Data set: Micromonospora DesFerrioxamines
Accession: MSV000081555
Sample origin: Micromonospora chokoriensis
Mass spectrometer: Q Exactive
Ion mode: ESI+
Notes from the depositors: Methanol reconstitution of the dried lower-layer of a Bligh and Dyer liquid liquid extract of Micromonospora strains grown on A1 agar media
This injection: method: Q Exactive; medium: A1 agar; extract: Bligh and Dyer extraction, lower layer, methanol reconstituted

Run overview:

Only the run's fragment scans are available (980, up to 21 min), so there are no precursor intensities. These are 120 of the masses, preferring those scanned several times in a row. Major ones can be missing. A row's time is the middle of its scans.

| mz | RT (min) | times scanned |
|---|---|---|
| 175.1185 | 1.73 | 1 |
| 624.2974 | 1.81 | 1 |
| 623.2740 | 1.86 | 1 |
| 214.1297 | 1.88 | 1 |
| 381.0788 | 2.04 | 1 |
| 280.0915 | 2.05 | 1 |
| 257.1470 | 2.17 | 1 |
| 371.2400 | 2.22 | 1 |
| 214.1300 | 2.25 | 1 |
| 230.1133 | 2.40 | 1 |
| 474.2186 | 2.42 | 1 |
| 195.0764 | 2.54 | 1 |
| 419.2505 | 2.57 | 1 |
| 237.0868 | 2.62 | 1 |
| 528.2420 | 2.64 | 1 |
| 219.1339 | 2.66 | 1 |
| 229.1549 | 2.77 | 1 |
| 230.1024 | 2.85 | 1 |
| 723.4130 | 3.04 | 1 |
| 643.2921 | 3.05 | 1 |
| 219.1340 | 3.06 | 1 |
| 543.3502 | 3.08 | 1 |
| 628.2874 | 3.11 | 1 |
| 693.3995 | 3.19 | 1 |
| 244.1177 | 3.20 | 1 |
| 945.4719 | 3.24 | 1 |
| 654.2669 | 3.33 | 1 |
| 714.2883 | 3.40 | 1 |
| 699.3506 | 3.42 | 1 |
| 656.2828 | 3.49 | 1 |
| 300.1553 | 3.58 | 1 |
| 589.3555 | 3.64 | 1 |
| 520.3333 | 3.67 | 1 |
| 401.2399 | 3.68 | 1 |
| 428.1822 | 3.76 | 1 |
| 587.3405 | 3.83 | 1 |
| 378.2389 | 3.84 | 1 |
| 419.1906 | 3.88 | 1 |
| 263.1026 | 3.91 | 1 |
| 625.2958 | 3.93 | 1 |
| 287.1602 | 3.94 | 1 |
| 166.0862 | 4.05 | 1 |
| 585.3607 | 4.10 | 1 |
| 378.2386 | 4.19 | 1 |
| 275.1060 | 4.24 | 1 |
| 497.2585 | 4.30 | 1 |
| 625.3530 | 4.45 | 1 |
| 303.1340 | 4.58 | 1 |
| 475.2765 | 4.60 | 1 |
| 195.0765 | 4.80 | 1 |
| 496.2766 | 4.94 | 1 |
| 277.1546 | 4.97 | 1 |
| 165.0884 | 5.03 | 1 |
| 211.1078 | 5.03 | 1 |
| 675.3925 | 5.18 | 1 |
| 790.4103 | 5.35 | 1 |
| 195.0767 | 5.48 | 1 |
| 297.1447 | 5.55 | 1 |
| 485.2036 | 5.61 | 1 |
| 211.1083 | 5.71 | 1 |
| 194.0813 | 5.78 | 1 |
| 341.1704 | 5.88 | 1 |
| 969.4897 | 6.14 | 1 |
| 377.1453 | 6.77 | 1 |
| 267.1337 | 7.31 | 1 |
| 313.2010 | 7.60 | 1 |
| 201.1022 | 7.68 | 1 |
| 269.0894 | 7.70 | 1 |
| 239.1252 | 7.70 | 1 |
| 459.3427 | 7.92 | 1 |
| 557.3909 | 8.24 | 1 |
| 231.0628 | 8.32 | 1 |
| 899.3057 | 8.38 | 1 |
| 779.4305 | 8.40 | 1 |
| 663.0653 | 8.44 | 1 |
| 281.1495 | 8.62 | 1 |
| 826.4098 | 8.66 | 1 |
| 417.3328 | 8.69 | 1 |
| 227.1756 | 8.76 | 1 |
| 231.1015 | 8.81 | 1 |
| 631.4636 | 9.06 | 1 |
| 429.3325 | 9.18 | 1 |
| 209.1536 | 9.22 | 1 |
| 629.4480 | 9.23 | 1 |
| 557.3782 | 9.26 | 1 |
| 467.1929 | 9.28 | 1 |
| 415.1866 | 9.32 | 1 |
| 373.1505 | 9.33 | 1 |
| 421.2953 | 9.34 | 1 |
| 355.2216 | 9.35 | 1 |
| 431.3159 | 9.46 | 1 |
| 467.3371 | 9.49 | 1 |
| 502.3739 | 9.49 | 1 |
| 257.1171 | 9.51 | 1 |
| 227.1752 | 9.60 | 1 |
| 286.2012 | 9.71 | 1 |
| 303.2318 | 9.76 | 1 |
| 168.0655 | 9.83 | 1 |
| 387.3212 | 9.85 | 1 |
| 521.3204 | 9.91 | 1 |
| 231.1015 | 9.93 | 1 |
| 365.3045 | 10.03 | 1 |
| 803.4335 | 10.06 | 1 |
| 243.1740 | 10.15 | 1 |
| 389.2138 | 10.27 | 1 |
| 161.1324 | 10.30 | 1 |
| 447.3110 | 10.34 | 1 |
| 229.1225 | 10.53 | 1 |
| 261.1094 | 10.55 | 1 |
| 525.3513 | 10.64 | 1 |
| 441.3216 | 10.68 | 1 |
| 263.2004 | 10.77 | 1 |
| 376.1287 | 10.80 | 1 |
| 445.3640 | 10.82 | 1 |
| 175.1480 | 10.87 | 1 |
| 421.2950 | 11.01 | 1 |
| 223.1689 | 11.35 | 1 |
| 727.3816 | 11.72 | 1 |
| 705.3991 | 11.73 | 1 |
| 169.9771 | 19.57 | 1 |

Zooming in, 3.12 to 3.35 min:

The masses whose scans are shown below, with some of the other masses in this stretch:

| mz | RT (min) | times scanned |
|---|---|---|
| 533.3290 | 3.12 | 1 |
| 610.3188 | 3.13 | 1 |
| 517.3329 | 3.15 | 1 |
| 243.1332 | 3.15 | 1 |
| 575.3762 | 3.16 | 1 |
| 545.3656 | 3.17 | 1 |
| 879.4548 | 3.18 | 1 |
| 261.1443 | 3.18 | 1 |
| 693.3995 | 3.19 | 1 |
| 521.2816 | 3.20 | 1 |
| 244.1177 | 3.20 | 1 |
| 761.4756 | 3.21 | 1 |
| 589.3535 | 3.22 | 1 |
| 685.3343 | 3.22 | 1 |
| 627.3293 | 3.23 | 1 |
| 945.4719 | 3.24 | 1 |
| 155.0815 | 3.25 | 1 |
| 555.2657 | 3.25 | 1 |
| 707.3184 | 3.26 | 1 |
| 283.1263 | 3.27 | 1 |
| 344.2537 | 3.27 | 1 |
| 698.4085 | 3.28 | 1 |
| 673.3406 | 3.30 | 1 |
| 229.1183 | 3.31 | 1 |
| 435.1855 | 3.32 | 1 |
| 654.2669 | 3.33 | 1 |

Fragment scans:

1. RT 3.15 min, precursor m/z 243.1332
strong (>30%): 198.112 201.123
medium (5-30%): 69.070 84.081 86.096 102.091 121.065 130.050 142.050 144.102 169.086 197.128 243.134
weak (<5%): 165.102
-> The ion is C11H19N2O4+. (p = 1.00).
Peak assignments: 243.134 C11H19N2O4+ (precursor); 201.123 C9H17N2O3+ (C2H2O lost); 198.112 C10H16NO3+ (CH3NO lost); 197.128 C10H17N2O2+ (CH2O2 lost); 169.086 C9H13O3+ (C2H6N2O lost); 144.102 C7H14NO2+ (C4H5NO2 lost); 142.050 C6H8NO3+ (C5H11NO lost); 130.050 C5H8NO3+ (C6H11NO lost); 121.065 C8H9O+ (C3H10N2O3 lost); 102.091 C5H12NO+ (C6H7NO3 lost); 86.096 C5H12N+ (C6H7NO4 lost); 84.081 C5H10N+ (C6H9NO4 lost); 69.070 C5H9+ (C6H10N2O4 lost)

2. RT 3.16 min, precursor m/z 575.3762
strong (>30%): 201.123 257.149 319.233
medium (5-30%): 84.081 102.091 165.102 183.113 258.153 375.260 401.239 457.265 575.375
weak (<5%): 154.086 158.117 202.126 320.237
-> Tentatively CCC(=O)N(O)CCCCCNC(=O)CCC(=O)N(O)CCCCCNC(=O)CCC(=O)N(O)CCCCCN or a related isomer (C26H50N6O8, [M+H]+). (p = 0.53). Class: Fatty Acyls.
Chance of each structure for C26H50N6O8 [M+H]+: CCC(=O)N(O)CCCCCNC(=O)CCC(=O)N(O)CCCCCNC(=O)CCC(=O)N(O)CCCCCN (0.30); CC(=O)N(O)CCCCCCNC(=O)CCC(=O)N(O)CCCCCNC(=O)CCC(=O)N(O)CCCCCN (in silico) (0.04); not listed (0.66)
Peak assignments: 575.375 C26H51N6O8+ (precursor); 457.265 C21H37N4O7+ (C5H14N2O lost); 401.239 C18H33N4O6+ (C8H18N2O2 lost); 375.260 C17H35N4O5+; 319.233 C14H31N4O4+; 257.149 C12H21N2O4+; 201.123 C9H17N2O3+; 183.113 C9H15N2O2+; 165.102 C9H13N2O+; 102.091 C5H12NO+; 84.081 C5H10N+

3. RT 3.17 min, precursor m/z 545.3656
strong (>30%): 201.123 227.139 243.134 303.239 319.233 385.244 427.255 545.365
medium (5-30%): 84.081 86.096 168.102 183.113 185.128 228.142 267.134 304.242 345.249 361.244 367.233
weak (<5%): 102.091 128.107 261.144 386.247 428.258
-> Likely formula C25H48N6O7 ([M+H]+, ion C25H49N6O7+). (p = 1.00).
Chance of each structure for C25H48N6O7 [M+H]+: CC(=O)N(O)CCCCCNC(=O)CCC(=O)N(O)CCCCCNC(=O)CCC(=O)NCCCCCN (0.15); CC(=O)NCCCCCNC(=O)CCC(=O)N(O)CCCCCNC(=O)CCC(=O)N(O)CCCCCN (0.08); CC(=O)N(O)CCCCCNC(=O)CCC(=O)NCCCCCNC(=O)CCC(=O)N(O)CCCCCN (0.05); not listed (0.72)
Peak assignments: 545.365 C25H49N6O7+ (precursor); 427.255 C20H35N4O6+ (C5H14N2O lost); 385.244 C18H33N4O5+ (C7H16N2O2 lost); 367.233 C18H31N4O4+ (C7H18N2O3 lost); 361.244 C16H33N4O5+ (C9H16N2O2 lost); 345.249 C16H33N4O4+; 319.233 C14H31N4O4+; 303.239 C14H31N4O3+; 267.134 C13H19N2O4+; 243.134 C11H19N2O4+; 227.139 C11H19N2O3+; 201.123 C9H17N2O3+; 185.128 C9H17N2O2+; 183.113 C9H15N2O2+; 168.102 C9H14NO2+; 128.107 C7H14NO+; 86.096 C5H12N+; 84.081 C5H10N+

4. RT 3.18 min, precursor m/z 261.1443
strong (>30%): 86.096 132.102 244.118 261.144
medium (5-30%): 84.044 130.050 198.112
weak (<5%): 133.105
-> The ion is C11H21N2O5+. (p = 1.00). Class: Carboxylic acids and derivatives.
Peak assignments: 261.144 C11H21N2O5+ (precursor); 244.118 C11H18NO5+ (NH3 lost); 198.112 C10H16NO3+ (CH5NO2 lost); 132.102 C6H14NO2+ (C5H7NO3 lost); 130.050 C5H8NO3+ (C6H13NO2 lost); 86.096 C5H12N+ (C6H9NO5 lost); 84.044 C4H6NO+ (C7H15NO4 lost)

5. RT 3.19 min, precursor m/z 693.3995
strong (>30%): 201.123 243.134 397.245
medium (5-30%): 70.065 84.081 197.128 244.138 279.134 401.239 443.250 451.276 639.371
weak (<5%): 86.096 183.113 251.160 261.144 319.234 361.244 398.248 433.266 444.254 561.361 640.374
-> Likely formula C30H56N6O12 ([M+H]+, ion C30H57N6O12+). (p = 0.96). Class: Organooxygen compounds.
Peak assignments: 639.371 C30H51N6O9+ (3 H2O lost); 561.361 C25H49N6O8+ (C5H8O4 lost); 451.276 C19H39N4O8+; 443.250 C20H35N4O7+; 401.239 C18H33N4O6+; 397.245 C19H33N4O5+; 319.234 C14H31N4O4+; 279.134 C14H19N2O4+; 243.134 C11H19N2O4+; 201.123 C9H17N2O3+; 197.128 C10H17N2O2+; 183.113 C9H15N2O2+; 84.081 C5H10N+; 70.065 C4H8N+

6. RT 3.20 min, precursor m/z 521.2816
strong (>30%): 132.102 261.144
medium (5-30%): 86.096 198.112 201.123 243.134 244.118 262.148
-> The ion is C22H41N4O10+. (p = 0.99). Class: Carboxylic acids and derivatives.
Peak assignments: 261.144 C11H21N2O5+; 244.118 C11H18NO5+; 243.134 C11H19N2O4+; 201.123 C9H17N2O3+; 198.112 C10H16NO3+; 132.102 C6H14NO2+; 86.096 C5H12N+

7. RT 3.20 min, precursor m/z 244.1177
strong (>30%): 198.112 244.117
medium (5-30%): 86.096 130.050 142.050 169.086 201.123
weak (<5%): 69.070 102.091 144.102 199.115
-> The ion is C11H18NO5+. (p = 1.00). Class: Carboxylic acids and derivatives.
Peak assignments: 244.117 C11H18NO5+ (precursor); 198.112 C10H16NO3+ (CH2O2 lost); 169.086 C9H13O3+ (C2H5NO2 lost); 144.102 C7H14NO2+ (C4H4O3 lost); 142.050 C6H8NO3+ (C5H10O2 lost); 130.050 C5H8NO3+ (C6H10O2 lost); 102.091 C5H12NO+ (C6H6O4 lost); 86.096 C5H12N+ (C6H6O5 lost); 69.070 C5H9+ (C6H9NO5 lost)

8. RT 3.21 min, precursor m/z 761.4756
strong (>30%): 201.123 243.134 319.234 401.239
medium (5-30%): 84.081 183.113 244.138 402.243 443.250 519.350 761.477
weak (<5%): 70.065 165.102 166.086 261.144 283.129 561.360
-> [M+H]+ of C34H64N8O11, probably CC(=O)N(O)CCCCCNC(=O)CCC(=O)N(O)CCCCCNC(=O)CCC(=O)N(O)CCCCCNC(=O)CCC(=O)N(O)CCCCCN. (p = 0.71).
Chance of each structure for C34H64N8O11 [M+H]+: CC(=O)N(O)CCCCCNC(=O)CCC(=O)N(O)CCCCCNC(=O)CCC(=O)N(O)CCCCCNC(=O)CCC(=O)N(O)CCCCCN (0.71); NCCCCCN(O)C(=O)CCC(=O)NCCCCCN(O)C(=O)CCC(=O)NCCCCCN(O)C(=O)CCC(=O)NCCCCCNC(=O)CO (0.05); not listed (0.24)
Peak assignments: 761.477 C34H65N8O11+ (precursor); 519.350 C23H47N6O7+; 443.250 C20H35N4O7+; 319.234 C14H31N4O4+; 283.129 C13H19N2O5+; 243.134 C11H19N2O4+; 201.123 C9H17N2O3+; 183.113 C9H15N2O2+; 166.086 C9H12NO2+; 84.081 C5H10N+

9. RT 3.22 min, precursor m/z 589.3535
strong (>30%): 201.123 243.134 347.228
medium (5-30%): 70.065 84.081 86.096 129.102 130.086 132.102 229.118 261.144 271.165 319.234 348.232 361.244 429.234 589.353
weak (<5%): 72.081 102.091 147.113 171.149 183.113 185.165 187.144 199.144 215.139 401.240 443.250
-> Likely formula C26H48N6O9 ([M+H]+, ion C26H49N6O9+). (p = 0.92). Class: Fatty Acyls.
Chance of each structure for C26H48N6O9 [M+H]+: CC(=O)N(O)CCCCCNC(=O)CCC(=O)N(O)CCCCCNC(=O)CCC(=O)N(O)CCCCCNC=O (0.15); CC(=O)NCCCCN(O)C(=O)CCC(=O)NCCCCCN(O)C(=O)CCC(=O)NCCCCCN(O)C(C)=O (in silico) (0.04); CC(=O)N(O)CCCCCNC(=O)CCC(=O)N(O)CCCCCNC(=O)CCC(=O)NCCCCC(N)C(=O)O (in silico) (0.03); not listed (0.78)
Peak assignments: 589.353 C26H49N6O9+ (precursor); 429.234 C19H33N4O7+ (C7H16N2O2 lost); 401.240 C18H33N4O6+ (C8H16N2O3 lost); 361.244 C16H33N4O5+; 347.228 C15H31N4O5+; 319.234 C14H31N4O4+; 271.165 C13H23N2O4+; 261.144 C11H21N2O5+; 243.134 C11H19N2O4+; 229.118 C10H17N2O4+; 215.139 C10H19N2O3+; 201.123 C9H17N2O3+; 199.144 C10H19N2O2+; 187.144 C9H19N2O2+; 147.113 C6H15N2O2+; 132.102 C6H14NO2+; 130.086 C6H12NO2+; 129.102 C6H13N2O+; 86.096 C5H12N+; 84.081 C5H10N+; 72.081 C4H10N+; 70.065 C4H8N+

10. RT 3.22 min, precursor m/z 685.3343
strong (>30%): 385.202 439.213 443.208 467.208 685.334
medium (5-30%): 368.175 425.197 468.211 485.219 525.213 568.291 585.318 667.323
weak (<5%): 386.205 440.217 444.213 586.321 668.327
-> Neutral losses: H2O to 667.323. Formula: undetermined. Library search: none.

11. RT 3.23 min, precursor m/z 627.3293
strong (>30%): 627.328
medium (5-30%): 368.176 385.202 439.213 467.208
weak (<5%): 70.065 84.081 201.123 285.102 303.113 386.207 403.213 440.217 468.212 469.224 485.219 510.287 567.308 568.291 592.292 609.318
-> Neutral losses: H2O to 609.318. By mass alone: 70.065 C4H8N+. Formula: undetermined. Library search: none.

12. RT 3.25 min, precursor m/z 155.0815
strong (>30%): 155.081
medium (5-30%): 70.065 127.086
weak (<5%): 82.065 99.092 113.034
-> [M+H]+ of C7H10N2O2: Cyclo-prolylglycine, O=C1NCC(=O)N2CCCC12, or an isomer much like it. (p = 0.92). Class: Carboxylic acids and derivatives.
Peak assignments: 155.081 C7H11N2O2+ (precursor); 127.086 C6H11N2O+ (CO lost); 113.034 C4H5N2O2+ (C3H6 lost); 99.092 C5H11N2+ (C2O2 lost); 82.065 C5H8N+ (C2H3NO2 lost); 70.065 C4H8N+ (C3H3NO2 lost)

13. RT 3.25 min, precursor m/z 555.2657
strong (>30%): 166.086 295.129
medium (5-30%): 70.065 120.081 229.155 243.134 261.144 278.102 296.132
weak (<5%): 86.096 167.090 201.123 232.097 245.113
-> By mass alone: 166.086 C9H12NO2+, 120.081 C8H10N+, 70.065 C4H8N+. Commonly read as 120.081 (phenylalanine immonium), though other structures fit. Tentative formulas, best first: C25H39N4O10+, score 0.30. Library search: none.

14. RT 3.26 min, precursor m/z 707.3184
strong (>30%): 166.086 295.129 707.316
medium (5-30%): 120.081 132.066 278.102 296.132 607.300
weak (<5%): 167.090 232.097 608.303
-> By mass alone: 166.086 C9H12NO2+, 132.066 C5H10NO3+, 120.081 C8H10N+. Commonly read as 120.081 (phenylalanine immonium), though other structures fit. Formula: undetermined. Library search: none.

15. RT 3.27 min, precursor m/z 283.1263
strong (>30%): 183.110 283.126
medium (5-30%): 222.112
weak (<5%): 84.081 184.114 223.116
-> Ion formula probably C11H20N2NaO5+. (p = 0.89).
Peak assignments: 283.126 C11H20N2NaO5+ (precursor); 183.110 C7H16N2NaO2+ (C4H4O3 lost); 84.081 C5H10N+ (C6H10NNaO5 lost)

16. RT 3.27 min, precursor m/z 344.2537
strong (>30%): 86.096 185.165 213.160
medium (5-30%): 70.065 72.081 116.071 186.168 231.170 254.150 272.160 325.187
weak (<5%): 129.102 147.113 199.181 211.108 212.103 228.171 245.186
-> Likely formula C17H33N3O4 ([M+H]+, ion C17H34N3O4+). (p = 0.95). Class: Polypeptides.
Chance of each structure for C17H33N3O4 [M+H]+: Val-Ile-Ile, CCC(C)C(NC(=O)C(NC(=O)C(N)C(C)C)C(C)CC)C(=O)O (0.06); Val-Ile-Leu, CCC(C)C(NC(=O)C(N)C(C)C)C(=O)NC(CC(C)C)C(=O)O (0.04); Val-Leu-Ile, CCC(C)C(NC(=O)C(CC(C)C)NC(=O)C(N)C(C)C)C(=O)O (0.03); not listed (0.87)
Peak assignments: 272.160 C12H22N3O4+ (C5H12 lost); 245.186 C12H25N2O3+ (C5H9NO lost); 231.170 C11H23N2O3+ (C6H11NO lost); 213.160 C11H21N2O2+ (C6H13NO2 lost); 185.165 C10H21N2O+ (C7H13NO3 lost); 116.071 C5H10NO2+; 86.096 C5H12N+; 72.081 C4H10N+; 70.065 C4H8N+

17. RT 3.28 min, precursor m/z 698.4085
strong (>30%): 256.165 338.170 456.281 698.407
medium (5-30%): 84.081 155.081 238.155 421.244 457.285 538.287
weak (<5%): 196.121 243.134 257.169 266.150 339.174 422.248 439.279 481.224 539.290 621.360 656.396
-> Ion formula probably C32H56N7O10+. (p = 0.57).
Peak assignments: 698.407 C32H56N7O10+ (precursor); 656.396 C30H54N7O9+ (C2H2O lost); 538.287 C25H40N5O8+ (C7H16N2O2 lost); 338.170 C16H24N3O5+; 266.150 C13H20N3O3+; 256.165 C12H22N3O3+; 238.155 C12H20N3O2+; 155.081 C7H11N2O2+; 84.081 C5H10N+

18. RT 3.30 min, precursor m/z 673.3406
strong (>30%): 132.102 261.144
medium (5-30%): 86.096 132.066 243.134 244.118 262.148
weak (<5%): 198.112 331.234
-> By mass alone: 132.102 C6H14NO2+, 132.066 C5H10NO3+, 86.096 C5H12N+. Commonly read as 86.096 (leucine or isoleucine immonium), though other structures fit. Formula: undetermined. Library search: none.

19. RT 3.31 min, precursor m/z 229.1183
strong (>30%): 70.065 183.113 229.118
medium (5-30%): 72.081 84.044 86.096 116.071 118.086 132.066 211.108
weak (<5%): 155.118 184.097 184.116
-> Likely formula C10H16N2O4 ([M+H]+, ion C10H17N2O4+). (p = 0.94). Class: Carboxylic acids and derivatives.
Peak assignments: 229.118 C10H17N2O4+ (precursor); 211.108 C10H15N2O3+ (H2O lost); 183.113 C9H15N2O2+ (CH2O2 lost); 132.066 C5H10NO3+ (C5H7NO lost); 118.086 C5H12NO2+ (C5H5NO2 lost); 116.071 C5H10NO2+ (C5H7NO2 lost); 86.096 C5H12N+ (C5H5NO4 lost); 84.044 C4H6NO+ (C6H11NO3 lost); 72.081 C4H10N+ (C6H7NO4 lost); 70.065 C4H8N+ (C6H9NO4 lost)

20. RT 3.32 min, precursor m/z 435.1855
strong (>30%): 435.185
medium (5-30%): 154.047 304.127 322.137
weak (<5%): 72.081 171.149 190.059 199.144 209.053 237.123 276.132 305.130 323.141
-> Likely formula C18H28N4O7 ([M+Na]+, ion C18H28N4NaO7+). (p = 0.95).
Peak assignments: 435.185 C18H28N4NaO7+ (precursor); 322.137 C13H21N3NaO5+ (C5H7NO2 lost); 304.127 C13H19N3NaO4+ (C5H9NO3 lost); 276.132 C12H19N3NaO3+ (C6H9NO4 lost); 209.053 C7H10N2NaO4+; 190.059 C7H9N3NaO2+; 171.149 C9H19N2O+; 154.047 C5H9NNaO3+

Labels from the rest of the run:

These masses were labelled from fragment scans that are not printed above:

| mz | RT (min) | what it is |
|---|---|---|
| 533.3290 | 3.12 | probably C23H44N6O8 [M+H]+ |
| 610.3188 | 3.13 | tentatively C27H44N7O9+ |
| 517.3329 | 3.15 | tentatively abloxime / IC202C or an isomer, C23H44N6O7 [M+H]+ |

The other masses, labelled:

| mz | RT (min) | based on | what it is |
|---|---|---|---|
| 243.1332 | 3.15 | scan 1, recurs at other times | C11H19N2O4+ (perhaps background, or a peak's tail) |
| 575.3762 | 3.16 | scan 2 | tentatively CCC(=O)N(O)CCCCCNC(=O)CCC(=O)N(O)CCCCCNC(=O)CCC(=O)N(O)CCCCCN or an isomer, C26H50N6O8 [M+H]+ |
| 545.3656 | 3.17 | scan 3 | probably C25H48N6O7 [M+H]+ |
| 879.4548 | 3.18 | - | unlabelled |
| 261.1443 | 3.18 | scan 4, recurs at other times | C11H21N2O5+ (perhaps background, or a peak's tail) |
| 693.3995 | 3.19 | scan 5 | probably C30H56N6O12 [M+H]+ |
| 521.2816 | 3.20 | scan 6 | C22H41N4O10+ |
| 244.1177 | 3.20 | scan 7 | C11H18NO5+ |
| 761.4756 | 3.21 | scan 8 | likely CC(=O)N(O)CCCCCNC(=O)CCC(=O)N(O)CCCCCNC(=O)CCC(=O)N(O)CCCCCNC(=O)CCC(=O)N(O)CCCCCN, C34H64N8O11 [M+H]+ |
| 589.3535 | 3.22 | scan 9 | probably C26H48N6O9 [M+H]+ |
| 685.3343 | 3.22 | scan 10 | unlabelled |
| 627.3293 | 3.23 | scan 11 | unlabelled |
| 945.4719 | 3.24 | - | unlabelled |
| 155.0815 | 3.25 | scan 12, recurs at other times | Cyclo-prolylglycine or an isomer, C7H10N2O2 [M+H]+ (perhaps background, or a peak's tail) |
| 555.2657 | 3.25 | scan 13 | unlabelled |
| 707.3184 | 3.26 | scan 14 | unlabelled |
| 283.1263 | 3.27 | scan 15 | tentatively C11H20N2NaO5+ |
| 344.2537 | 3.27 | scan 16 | probably C17H33N3O4 [M+H]+ |
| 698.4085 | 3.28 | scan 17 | tentatively C32H56N7O10+ |
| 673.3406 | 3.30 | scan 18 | unlabelled |
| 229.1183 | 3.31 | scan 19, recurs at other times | probably C10H16N2O4 [M+H]+ (perhaps background, or a peak's tail) |
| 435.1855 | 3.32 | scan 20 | probably C18H28N4O7 [M+Na]+ |
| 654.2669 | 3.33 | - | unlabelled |